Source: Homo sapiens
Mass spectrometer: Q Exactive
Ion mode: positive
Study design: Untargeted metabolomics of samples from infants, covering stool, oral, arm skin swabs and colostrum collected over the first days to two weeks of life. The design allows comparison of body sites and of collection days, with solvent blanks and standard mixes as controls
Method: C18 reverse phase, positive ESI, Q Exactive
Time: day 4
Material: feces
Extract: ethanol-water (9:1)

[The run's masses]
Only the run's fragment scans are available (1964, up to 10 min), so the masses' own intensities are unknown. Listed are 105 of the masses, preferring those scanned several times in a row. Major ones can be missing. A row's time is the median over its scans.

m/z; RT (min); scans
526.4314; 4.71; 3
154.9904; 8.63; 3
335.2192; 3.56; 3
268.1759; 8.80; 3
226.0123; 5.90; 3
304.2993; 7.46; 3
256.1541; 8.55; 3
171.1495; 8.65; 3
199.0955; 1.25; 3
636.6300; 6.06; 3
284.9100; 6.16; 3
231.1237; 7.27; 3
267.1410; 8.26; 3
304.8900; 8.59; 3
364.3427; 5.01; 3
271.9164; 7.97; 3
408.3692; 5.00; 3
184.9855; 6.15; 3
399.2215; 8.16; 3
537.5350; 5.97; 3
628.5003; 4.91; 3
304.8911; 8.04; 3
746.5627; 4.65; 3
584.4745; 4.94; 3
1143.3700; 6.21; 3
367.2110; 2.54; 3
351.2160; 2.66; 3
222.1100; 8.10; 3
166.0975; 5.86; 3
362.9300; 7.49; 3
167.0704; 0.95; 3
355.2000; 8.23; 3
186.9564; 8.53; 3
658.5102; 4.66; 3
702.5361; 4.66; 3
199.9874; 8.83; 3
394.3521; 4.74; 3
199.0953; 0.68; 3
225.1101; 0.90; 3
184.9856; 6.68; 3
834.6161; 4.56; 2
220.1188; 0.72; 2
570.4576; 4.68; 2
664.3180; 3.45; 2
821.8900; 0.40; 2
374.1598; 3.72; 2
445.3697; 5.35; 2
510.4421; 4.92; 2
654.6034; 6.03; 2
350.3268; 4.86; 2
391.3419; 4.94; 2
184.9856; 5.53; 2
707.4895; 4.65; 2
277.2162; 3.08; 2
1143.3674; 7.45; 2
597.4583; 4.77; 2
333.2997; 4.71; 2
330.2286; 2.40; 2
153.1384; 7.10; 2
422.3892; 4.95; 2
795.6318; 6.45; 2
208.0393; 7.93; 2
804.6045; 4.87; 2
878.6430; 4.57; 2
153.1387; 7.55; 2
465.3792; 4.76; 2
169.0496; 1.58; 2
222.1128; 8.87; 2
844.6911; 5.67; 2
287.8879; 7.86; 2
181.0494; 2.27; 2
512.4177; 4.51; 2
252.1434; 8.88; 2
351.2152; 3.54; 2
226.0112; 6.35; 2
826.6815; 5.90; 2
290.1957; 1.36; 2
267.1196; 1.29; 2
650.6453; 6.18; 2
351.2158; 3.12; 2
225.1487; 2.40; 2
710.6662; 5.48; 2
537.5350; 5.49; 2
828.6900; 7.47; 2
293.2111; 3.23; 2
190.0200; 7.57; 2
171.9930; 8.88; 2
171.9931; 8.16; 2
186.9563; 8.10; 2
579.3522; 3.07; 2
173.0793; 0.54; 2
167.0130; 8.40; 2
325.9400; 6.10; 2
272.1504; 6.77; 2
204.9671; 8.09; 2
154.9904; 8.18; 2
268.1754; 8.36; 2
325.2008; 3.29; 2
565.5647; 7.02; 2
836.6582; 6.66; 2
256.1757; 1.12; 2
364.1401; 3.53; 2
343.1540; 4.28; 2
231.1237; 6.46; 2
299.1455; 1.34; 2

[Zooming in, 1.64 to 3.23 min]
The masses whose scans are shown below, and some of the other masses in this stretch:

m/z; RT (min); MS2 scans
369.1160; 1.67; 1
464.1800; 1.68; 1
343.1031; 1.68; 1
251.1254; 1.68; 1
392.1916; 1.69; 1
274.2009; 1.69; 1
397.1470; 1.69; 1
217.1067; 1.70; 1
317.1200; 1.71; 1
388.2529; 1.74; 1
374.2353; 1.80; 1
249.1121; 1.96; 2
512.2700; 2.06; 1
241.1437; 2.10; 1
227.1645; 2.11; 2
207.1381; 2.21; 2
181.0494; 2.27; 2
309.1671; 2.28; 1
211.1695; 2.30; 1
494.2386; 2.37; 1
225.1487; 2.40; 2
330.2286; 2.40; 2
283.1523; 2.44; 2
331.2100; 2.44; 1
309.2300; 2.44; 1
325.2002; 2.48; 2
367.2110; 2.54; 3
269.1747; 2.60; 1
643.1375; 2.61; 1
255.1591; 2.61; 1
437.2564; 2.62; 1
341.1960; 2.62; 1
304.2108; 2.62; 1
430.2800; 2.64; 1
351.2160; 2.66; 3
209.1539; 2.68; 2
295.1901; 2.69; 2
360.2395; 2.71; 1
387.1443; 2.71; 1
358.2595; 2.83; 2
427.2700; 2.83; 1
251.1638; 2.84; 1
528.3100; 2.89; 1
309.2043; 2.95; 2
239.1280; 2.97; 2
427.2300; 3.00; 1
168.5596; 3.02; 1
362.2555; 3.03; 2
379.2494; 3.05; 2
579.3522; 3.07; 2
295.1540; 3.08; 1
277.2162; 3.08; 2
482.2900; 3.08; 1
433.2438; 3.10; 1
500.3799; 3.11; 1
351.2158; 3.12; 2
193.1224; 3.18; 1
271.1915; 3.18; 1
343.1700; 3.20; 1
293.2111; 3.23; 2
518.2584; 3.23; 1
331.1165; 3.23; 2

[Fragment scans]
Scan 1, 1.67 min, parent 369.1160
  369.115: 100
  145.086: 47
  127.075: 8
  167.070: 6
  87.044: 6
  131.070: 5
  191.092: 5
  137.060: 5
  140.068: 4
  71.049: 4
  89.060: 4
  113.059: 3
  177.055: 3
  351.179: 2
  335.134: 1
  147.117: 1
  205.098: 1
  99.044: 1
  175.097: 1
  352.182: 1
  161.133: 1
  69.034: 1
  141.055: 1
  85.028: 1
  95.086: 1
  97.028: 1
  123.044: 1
C15H22NaO9+; most likely C15H22O9 as [M+Na]+. No structure assigned. A better scan would help confirm this. (p = 0.71).
Peak formulas, by exact mass: 71.049 C4H7O+ | 87.044 C4H7O2+ | 89.060 C4H9O2+ | 113.059 C6H9O2+ | 127.075 C7H11O2+ | 131.070 C6H11O3+ | 137.060 C8H9O2+ | 145.086 C7H13O3+ | 167.070 C9H11O3+ | 177.055 C10H9O3+ | 191.092 C8H15O5+ | 369.115 precursor

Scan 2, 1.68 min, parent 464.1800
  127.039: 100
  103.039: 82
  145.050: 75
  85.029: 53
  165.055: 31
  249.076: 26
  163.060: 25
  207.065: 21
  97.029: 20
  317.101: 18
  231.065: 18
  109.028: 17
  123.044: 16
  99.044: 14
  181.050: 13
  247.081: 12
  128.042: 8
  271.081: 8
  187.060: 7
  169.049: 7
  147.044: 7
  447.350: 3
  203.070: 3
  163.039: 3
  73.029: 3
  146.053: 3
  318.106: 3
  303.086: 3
[M+NH4]+ of C19H26O12; a weak lead is COc1cc(OC2OC(COC(=O)CC(C)(O)CC(=O)O)C(O)C(O)C2O)ccc1O or something close to it. (p = 0.51).
Chance of each structure for C19H26O12 [M+NH4]+: COc1cc(OC2OC(COC(=O)CC(C)(O)CC(=O)O)C(O)C(O)C2O)ccc1O, p=28% | something else, p=72%
Peak formulas, by exact mass: 85.029 C4H5O2+ | 97.029 C5H5O2+ | 99.044 C5H7O2+ | 103.039 C4H7O3+ | 109.028 C6H5O2+ | 123.044 C7H7O2+ | 127.039 C6H7O3+ | 145.050 C6H9O4+ | 147.044 C9H7O2+ | 163.060 C6H11O5+ | 165.055 C9H9O3+ | 169.049 C8H9O4+ | 181.050 C9H9O4+ | 187.060 C8H11O5+ | 207.065 C11H11O4+ | 231.065 C13H11O4+ | 247.081 C10H15O7+ | 249.076 C13H13O5+ | 271.081 C12H15O7+ | 317.101 C17H17O6+

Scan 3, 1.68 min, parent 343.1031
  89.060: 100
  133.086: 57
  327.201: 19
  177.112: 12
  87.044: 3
C15H19O9+; most likely C15H20O10 as [M+H-H2O]+. No structure assigned. A better scan would help confirm this. (p = 0.71).
Chance of each structure for C15H20O10 [M+H-H2O]+: COc1cc(C(=O)OCC2OC(O)C(O)C(O)C2O)cc(OC)c1O, p=30% | Benzoic acid + 1O, 2MeO, O-Hex, COc1cc(C(=O)OC2OC(CO)C(O)C(O)C2O)cc(OC)c1O, p=8% | something else, p=62%
Peak formulas, by exact mass: 89.060 C4H9O2+ | 133.086 C6H13O3+

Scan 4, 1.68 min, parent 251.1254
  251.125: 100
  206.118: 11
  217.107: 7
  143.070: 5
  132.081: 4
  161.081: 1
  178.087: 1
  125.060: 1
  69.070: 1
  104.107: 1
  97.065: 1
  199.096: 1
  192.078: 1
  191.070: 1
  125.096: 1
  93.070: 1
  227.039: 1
Ion formula probably C12H20NaO4+.

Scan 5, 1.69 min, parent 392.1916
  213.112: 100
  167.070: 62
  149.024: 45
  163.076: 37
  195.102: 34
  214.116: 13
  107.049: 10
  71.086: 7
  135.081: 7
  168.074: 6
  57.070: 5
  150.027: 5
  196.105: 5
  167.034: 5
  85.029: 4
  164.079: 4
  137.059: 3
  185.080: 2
[M+NH4]+ of C17H26O9; a weak lead is Dihydrosyringin, COc1cc(CCCO)cc(OC)c1OC1OC(CO)C(O)C(O)C1O or something close to it. (p = 0.62). Likely class: Organooxygen compounds.
Peak formulas, by exact mass: 57.070 C4H9+ | 71.086 C5H11+ | 85.029 C4H5O2+ | 107.049 C7H7O+ | 135.081 C9H11O+ | 149.024 C8H5O3+ | 163.076 C10H11O2+ | 167.034 C8H7O4+ | 167.070 C9H11O3+ | 195.102 C11H15O3+ | 213.112 C11H17O4+

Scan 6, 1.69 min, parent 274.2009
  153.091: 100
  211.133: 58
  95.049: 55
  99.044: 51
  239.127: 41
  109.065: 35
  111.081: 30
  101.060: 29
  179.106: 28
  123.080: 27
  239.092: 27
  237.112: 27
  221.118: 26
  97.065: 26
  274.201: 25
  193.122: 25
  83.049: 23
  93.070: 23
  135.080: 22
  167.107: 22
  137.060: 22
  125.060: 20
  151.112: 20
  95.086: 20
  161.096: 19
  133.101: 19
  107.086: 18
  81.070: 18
Ion formula C14H28NO4+; adduct and structure open. A better scan would help confirm this. (p = 0.92).
Peak formulas, by exact mass: 81.070 C6H9+ | 83.049 C5H7O+ | 93.070 C7H9+ | 95.049 C6H7O+ | 95.086 C7H11+ | 97.065 C6H9O+ | 99.044 C5H7O2+ | 101.060 C5H9O2+ | 107.086 C8H11+ | 109.065 C7H9O+ | 111.081 C7H11O+ | 123.080 C8H11O+ | 125.060 C7H9O2+ | 133.101 C10H13+ | 135.080 C9H11O+ | 137.060 C8H9O2+ | 161.096 C11H13O+ | 179.106 C11H15O2+ | 193.122 C12H17O2+ | 211.133 C12H19O3+ | 274.201 precursor

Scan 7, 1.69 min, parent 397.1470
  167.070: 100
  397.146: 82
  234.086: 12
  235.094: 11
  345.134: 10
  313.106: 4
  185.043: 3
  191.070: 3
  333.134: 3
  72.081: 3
Comes out with scan 5, and the two masses fit one molecule, C17H26O9, as [M+NH4]+ there and [M+Na]+ here. [M+Na]+ of C17H26O9; a weak lead is Dihydrosyringin, COc1cc(CCCO)cc(OC)c1OC1OC(CO)C(O)C(O)C1O or something close to it. (p = 0.51).
Chance of each structure for C17H26O9 [M+Na]+: Dihydrosyringin, COc1cc(CCCO)cc(OC)c1OC1OC(CO)C(O)C(O)C1O, p=41% | something else, p=59%
Peak formulas, by exact mass: 167.070 C9H11O3+ | 234.086 C11H15NaO4+• | 235.094 C11H16NaO4+ | 397.146 precursor

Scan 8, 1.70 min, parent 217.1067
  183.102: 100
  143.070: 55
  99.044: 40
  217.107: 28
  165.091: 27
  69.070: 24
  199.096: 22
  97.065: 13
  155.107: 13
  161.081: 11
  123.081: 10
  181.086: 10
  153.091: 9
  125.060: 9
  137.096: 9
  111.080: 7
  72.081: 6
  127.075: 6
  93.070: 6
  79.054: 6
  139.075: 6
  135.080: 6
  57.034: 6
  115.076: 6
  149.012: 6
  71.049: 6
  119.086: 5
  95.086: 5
C10H17O5+; most likely C10H16O5 as [M+H]+. No structure assigned. (p = 0.81).
Peak formulas, by exact mass: 57.034 C3H5O+ | 69.070 C5H9+ | 71.049 C4H7O+ | 79.054 C6H7+ | 93.070 C7H9+ | 95.086 C7H11+ | 97.065 C6H9O+ | 99.044 C5H7O2+ | 111.080 C7H11O+ | 115.076 C6H11O2+ | 119.086 C9H11+ | 123.081 C8H11O+ loss of C2H6O4 | 125.060 C7H9O2+ loss of C3H8O3 | 127.075 C7H11O2+ loss of C3H6O3 | 135.080 C9H11O+ | 137.096 C9H13O+ loss of CH4O4 | 139.075 C8H11O2+ loss of C2H6O3 | 143.070 C7H11O3+ loss of C3H6O2 | 153.091 C9H13O2+ loss of CH2O2 + H2O | 155.107 C9H15O2+ loss of CH2O3 | 161.081 C7H13O4+ loss of C3H4O | 181.086 C10H13O3+ loss of 2 H2O | 199.096 C10H15O4+ loss of H2O | 217.107 precursor

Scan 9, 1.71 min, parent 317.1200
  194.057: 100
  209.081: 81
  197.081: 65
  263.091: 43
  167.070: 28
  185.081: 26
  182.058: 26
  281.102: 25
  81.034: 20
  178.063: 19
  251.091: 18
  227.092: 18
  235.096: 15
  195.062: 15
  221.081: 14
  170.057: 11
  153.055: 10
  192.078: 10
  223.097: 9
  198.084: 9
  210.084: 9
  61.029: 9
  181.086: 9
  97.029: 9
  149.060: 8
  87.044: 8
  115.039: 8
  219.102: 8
Low-mass fragments fit 115.039 C5H7O3+, 87.044 C4H7O2+, 81.034 C5H5O+, 61.029 C2H5O2+. Formula candidates: C12H22NaO8+, score 0.10. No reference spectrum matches.

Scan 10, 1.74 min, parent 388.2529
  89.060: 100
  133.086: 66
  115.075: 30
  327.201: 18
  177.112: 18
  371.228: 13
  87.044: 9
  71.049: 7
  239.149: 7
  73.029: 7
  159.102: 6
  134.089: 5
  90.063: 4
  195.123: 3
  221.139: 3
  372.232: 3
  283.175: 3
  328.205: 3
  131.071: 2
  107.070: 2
[M+NH4]+ of C16H34O9, probably Octaethylene glycol, OCCOCCOCCOCCOCCOCCOCCOCCO. (p = 0.86).
Chance of each structure for C16H34O9 [M+NH4]+: Octaethylene glycol, OCCOCCOCCOCCOCCOCCOCCOCCO, p=86% | something else, p=14%
Peak formulas, by exact mass: 71.049 C4H7O+ | 73.029 C3H5O2+ | 87.044 C4H7O2+ | 89.060 C4H9O2+ (piece *CCOCCO) | 115.075 C6H11O2+ | 133.086 C6H13O3+ (piece *CCOCCOCCO) | 159.102 C8H15O3+ | 177.112 C8H17O4+ (piece *CCOCCOCCOCCO) | 239.149 C10H23O6+ (piece *OCCOCCOCCOCCOCCO) | 327.201 C14H31O8+ (piece *OCCOCCOCCOCCOCCOCCOCCO) | 371.228 C16H35O9+ loss of NH3

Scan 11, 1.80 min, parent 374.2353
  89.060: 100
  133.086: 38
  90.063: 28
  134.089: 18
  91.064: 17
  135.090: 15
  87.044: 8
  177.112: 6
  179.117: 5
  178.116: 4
Low-mass fragments fit 89.060 C4H9O2+, 87.044 C4H7O2+. Often a marker: 89.060 (polyethylene glycol unit); isomers are possible. Formula candidates: C19H36NO4S+, score 0.14. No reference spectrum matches.

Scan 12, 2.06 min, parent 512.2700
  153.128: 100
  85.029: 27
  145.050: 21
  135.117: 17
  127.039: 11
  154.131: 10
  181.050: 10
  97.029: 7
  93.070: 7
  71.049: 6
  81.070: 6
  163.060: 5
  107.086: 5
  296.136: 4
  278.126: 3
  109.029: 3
C22H42NO12+; most likely C22H38O12 as [M+NH4]+. No structure assigned. (p = 0.97).
Peak formulas, by exact mass: 71.049 C4H7O+ | 81.070 C6H9+ | 85.029 C4H5O2+ | 93.070 C7H9+ | 97.029 C5H5O2+ | 107.086 C8H11+ | 127.039 C6H7O3+ | 135.117 C10H15+ | 145.050 C6H9O4+ | 153.128 C10H17O+ | 163.060 C6H11O5+ | 181.050 C9H9O4+ | 296.136 C11H22NO8+

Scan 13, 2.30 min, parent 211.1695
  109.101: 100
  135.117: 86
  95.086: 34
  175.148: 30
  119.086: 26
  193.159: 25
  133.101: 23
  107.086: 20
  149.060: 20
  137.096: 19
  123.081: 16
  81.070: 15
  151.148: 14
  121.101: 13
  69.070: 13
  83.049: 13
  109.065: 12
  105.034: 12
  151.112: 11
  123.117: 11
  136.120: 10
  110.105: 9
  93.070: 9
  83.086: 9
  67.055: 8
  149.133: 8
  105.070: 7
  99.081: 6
Ion formula C13H23O2+; adduct and structure open. (p = 1.00).
Peak formulas, by exact mass: 67.055 C5H7+ | 69.070 C5H9+ | 81.070 C6H9+ | 83.049 C5H7O+ | 83.086 C6H11+ | 93.070 C7H9+ | 95.086 C7H11+ | 99.081 C6H11O+ | 105.070 C8H9+ | 107.086 C8H11+ | 109.065 C7H9O+ | 109.101 C8H13+ | 121.101 C9H13+ loss of C4H10O2 | 123.081 C8H11O+ loss of C5H12O | 123.117 C9H15+ loss of C4H8O2 | 133.101 C10H13+ | 135.117 C10H15+ loss of C3H8O2 | 137.096 C9H13O+ loss of C4H10O | 149.133 C11H17+ loss of C2H6O2 | 151.112 C10H15O+ loss of C3H8O | 151.148 C11H19+ loss of C2H4O2 | 175.148 C13H19+ loss of 2 H2O | 193.159 C13H21O+ loss of H2O

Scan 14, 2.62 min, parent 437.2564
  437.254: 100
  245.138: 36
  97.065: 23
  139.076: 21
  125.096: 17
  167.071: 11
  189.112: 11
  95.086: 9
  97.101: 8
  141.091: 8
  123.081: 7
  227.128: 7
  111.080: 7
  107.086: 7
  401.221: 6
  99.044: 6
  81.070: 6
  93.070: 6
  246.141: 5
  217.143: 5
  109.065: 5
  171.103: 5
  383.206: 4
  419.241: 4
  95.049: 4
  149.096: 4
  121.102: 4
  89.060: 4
Ion formula probably C24H38NO4S+. The selected precursor is its M+1 isotope peak. (p = 0.74)

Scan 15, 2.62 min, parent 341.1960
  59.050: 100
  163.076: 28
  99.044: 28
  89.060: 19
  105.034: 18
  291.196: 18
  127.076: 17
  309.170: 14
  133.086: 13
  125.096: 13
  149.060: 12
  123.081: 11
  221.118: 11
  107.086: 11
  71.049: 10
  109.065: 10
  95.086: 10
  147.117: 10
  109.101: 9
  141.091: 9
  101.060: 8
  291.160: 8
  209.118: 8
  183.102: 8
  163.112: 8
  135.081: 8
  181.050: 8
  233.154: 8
C18H29O6+; most likely C18H28O6 as [M+H]+. No structure assigned. (p = 0.81).
Peak formulas, by exact mass: 59.050 C3H7O+ | 71.049 C4H7O+ | 89.060 C4H9O2+ | 95.086 C7H11+ | 99.044 C5H7O2+ | 101.060 C5H9O2+ | 105.034 C7H5O+ | 107.086 C8H11+ | 109.065 C7H9O+ | 109.101 C8H13+ | 123.081 C8H11O+ | 125.096 C8H13O+ | 127.076 C7H11O2+ | 133.086 C6H13O3+ | 135.081 C9H11O+ | 141.091 C8H13O2+ | 147.117 C11H15+ | 149.060 C9H9O2+ | 163.076 C10H11O2+ | 163.112 C11H15O+ | 181.050 C9H9O4+ | 183.102 C10H15O3+ | 209.118 C12H17O3+ | 221.118 C13H17O3+ | 233.154 C15H21O2+ | 291.160 C17H23O4+ | 309.170 C17H25O5+ loss of CH4O

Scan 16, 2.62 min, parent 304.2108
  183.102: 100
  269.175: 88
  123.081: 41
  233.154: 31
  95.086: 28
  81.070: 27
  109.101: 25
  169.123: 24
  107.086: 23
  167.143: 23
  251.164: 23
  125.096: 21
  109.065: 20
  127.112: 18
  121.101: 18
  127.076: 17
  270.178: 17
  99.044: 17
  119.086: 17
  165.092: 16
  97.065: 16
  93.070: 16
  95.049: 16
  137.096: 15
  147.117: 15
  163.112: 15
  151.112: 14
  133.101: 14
C15H30NO5+; most likely C15H26O5 as [M+NH4]+. No structure assigned. (p = 0.77).
Peak formulas, by exact mass: 81.070 C6H9+ | 93.070 C7H9+ | 95.049 C6H7O+ | 95.086 C7H11+ | 97.065 C6H9O+ | 99.044 C5H7O2+ | 107.086 C8H11+ | 109.065 C7H9O+ | 109.101 C8H13+ | 119.086 C9H11+ | 121.101 C9H13+ | 123.081 C8H11O+ | 125.096 C8H13O+ | 127.076 C7H11O2+ | 127.112 C8H15O+ | 133.101 C10H13+ | 137.096 C9H13O+ | 147.117 C11H15+ | 151.112 C10H15O+ | 163.112 C11H15O+ | 165.092 C10H13O2+ | 167.143 C11H19O+ | 169.123 C10H17O2+ | 233.154 C15H21O2+ | 251.164 C15H23O3+ loss of 2 H2O + NH3 | 269.175 C15H25O4+ loss of H2O + NH3

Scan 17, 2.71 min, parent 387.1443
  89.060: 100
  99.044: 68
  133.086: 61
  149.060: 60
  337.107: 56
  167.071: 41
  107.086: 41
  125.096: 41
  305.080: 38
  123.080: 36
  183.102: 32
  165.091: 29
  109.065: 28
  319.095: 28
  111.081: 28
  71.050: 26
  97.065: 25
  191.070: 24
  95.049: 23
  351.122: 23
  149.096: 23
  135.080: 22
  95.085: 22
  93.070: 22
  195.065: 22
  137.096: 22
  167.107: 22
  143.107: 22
Ion formula probably C21H23O7+. (p = 0.78).
Peak formulas, by exact mass: 71.050 C4H7O+ | 89.060 C4H9O2+ | 93.070 C7H9+ | 95.049 C6H7O+ | 95.085 C7H11+ | 97.065 C6H9O+ | 99.044 C5H7O2+ | 107.086 C8H11+ | 109.065 C7H9O+ | 111.081 C7H11O+ | 123.080 C8H11O+ | 125.096 C8H13O+ | 133.086 C6H13O3+ | 135.080 C9H11O+ | 137.096 C9H13O+ | 143.107 C8H15O2+ | 149.060 C9H9O2+ | 149.096 C10H13O+ | 165.091 C10H13O2+ | 167.071 C9H11O3+ | 167.107 C10H15O2+ | 183.102 C10H15O3+ | 191.070 C11H11O3+ | 195.065 C10H11O4+ | 305.080 C19H13O4+ | 319.095 C20H15O4+ | 337.107 C20H17O5+ | 351.122 C21H19O5+ loss of 2 H2O

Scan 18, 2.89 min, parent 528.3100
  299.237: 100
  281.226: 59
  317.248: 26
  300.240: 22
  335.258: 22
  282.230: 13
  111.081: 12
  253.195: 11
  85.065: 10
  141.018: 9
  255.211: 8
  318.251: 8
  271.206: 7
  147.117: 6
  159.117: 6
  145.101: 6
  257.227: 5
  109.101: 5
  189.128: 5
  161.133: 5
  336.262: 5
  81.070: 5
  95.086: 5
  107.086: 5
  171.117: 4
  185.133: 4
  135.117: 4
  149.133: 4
Low-mass fragments fit 159.117 C12H15+, 147.117 C11H15+, 145.101 C11H13+, 111.081 C7H11O+, 109.101 C8H13+, 85.065 C5H9O+. Formula candidates: C26H46N3O6S+, score 0.08. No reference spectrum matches.

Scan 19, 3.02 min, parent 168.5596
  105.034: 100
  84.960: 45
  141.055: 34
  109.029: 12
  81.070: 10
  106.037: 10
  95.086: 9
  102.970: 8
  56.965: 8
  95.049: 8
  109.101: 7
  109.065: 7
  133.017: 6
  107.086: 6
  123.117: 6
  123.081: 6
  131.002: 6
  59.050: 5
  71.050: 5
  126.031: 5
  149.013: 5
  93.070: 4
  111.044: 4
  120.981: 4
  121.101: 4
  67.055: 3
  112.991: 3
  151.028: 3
No confident formula. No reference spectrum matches.

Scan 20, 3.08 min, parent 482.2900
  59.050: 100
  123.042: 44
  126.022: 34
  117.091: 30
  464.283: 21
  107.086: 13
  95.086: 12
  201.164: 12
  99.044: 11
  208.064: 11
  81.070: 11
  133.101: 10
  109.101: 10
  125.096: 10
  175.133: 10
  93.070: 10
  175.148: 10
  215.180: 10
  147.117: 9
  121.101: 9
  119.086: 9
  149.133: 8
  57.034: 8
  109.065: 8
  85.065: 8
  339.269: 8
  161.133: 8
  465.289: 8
Low-mass fragments fit 161.133 C12H17+, 149.133 C11H17+, 147.117 C11H15+, 133.101 C10H13+, 121.101 C9H13+, 119.086 C9H11+, 117.091 C6H13O2+, 109.101 C8H13+, 109.065 C7H9O+, 107.086 C8H11+, 99.044 C5H7O2+, 95.086 C7H11+, 93.070 C7H9+, 85.065 C5H9O+, 81.070 C6H9+, 59.050 C3H7O+, 57.034 C3H5O+. No confident formula. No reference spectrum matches.

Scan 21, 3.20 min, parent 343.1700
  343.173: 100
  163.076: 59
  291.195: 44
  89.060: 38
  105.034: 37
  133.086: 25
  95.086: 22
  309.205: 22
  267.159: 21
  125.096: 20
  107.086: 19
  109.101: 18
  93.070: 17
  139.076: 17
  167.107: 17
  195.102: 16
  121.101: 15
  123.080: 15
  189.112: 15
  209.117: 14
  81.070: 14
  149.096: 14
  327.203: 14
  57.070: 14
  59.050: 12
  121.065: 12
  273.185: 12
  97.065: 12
Low-mass fragments fit 149.096 C10H13O+, 125.096 C8H13O+, 121.101 C9H13+, 121.065 C8H9O+, 109.101 C8H13+, 107.086 C8H11+, 95.086 C7H11+, 93.070 C7H9+, 89.060 C4H9O2+, 81.070 C6H9+, 59.050 C3H7O+, 57.070 C4H9+. Often a marker: 89.060 (polyethylene glycol unit); isomers are possible. No confident formula. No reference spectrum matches.

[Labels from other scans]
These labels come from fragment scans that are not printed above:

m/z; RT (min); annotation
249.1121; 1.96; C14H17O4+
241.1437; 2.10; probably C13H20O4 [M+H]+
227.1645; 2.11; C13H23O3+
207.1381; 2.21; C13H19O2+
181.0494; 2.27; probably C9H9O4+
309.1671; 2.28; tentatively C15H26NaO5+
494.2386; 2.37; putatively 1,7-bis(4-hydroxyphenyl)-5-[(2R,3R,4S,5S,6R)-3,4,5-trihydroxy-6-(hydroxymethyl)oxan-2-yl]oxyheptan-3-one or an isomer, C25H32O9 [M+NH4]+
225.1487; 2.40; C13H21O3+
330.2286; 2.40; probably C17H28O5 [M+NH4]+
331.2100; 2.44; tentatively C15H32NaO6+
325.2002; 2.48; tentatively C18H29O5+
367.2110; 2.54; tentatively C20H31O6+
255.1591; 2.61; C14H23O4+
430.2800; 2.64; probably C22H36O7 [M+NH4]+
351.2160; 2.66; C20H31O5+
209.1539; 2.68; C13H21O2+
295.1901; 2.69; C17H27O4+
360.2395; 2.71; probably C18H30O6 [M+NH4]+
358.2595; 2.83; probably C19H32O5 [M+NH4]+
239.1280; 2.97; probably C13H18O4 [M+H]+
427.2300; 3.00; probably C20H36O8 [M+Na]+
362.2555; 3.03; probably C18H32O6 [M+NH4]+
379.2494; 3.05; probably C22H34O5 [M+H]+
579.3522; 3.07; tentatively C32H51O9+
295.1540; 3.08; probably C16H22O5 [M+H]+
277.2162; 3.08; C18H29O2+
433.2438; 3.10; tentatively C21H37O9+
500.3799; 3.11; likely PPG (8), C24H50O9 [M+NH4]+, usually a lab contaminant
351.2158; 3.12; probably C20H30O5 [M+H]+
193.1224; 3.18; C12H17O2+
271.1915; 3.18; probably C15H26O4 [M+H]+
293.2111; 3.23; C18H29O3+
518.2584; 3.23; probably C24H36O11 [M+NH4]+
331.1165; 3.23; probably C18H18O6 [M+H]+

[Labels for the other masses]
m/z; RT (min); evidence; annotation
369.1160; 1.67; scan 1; probably C15H22O9 [M+Na]+
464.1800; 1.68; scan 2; tentatively COc1cc(OC2OC(COC(=O)CC(C)(O)CC(=O)O)C(O)C(O)C2O)ccc1O or an isomer, C19H26O12 [M+NH4]+
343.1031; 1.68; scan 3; probably C15H20O10 [M+H-H2O]+
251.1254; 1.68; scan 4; tentatively C12H20NaO4+
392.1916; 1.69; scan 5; tentatively Dihydrosyringin or an isomer, C17H26O9 [M+NH4]+
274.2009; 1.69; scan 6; probably C14H28NO4+
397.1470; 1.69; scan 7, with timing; probably [M+Na]+ of the molecule that gives 392.1916 (tentatively Dihydrosyringin or an isomer)
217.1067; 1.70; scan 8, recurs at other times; probably C10H16O5 [M+H]+ (perhaps background, or a peak's tail)
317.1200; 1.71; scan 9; no label
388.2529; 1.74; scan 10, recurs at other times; likely Octaethylene glycol, C16H34O9 [M+NH4]+, usually a lab contaminant (perhaps background, or a peak's tail)
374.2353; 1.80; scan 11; no label
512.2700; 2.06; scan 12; probably C22H38O12 [M+NH4]+
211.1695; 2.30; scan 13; C13H23O2+
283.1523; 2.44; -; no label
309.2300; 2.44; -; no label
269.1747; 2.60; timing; probably [M+H-H2O]+ of the molecule that gives 304.2108 (C15H26O5)
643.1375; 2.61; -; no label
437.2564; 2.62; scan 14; perhaps an isotope peak of C24H38NO4S+
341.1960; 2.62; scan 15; probably C18H28O6 [M+H]+
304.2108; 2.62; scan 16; probably C15H26O5 [M+NH4]+
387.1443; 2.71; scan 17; tentatively C21H23O7+
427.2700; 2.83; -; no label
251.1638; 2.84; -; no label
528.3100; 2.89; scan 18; no label
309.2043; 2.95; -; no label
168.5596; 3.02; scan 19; no label
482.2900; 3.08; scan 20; no label
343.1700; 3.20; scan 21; no label

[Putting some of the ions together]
- At 1.69 min, 2 masses probably come from one molecule, tentatively Dihydrosyringin or an isomer (C17H26O9): 392.1916 [M+NH4]+ and 397.1470 [M+Na]+.
- At 2.62 min, 2 masses probably come from one molecule, C15H26O5: 304.2108 [M+NH4]+ and 269.1747 [M+H-H2O]+.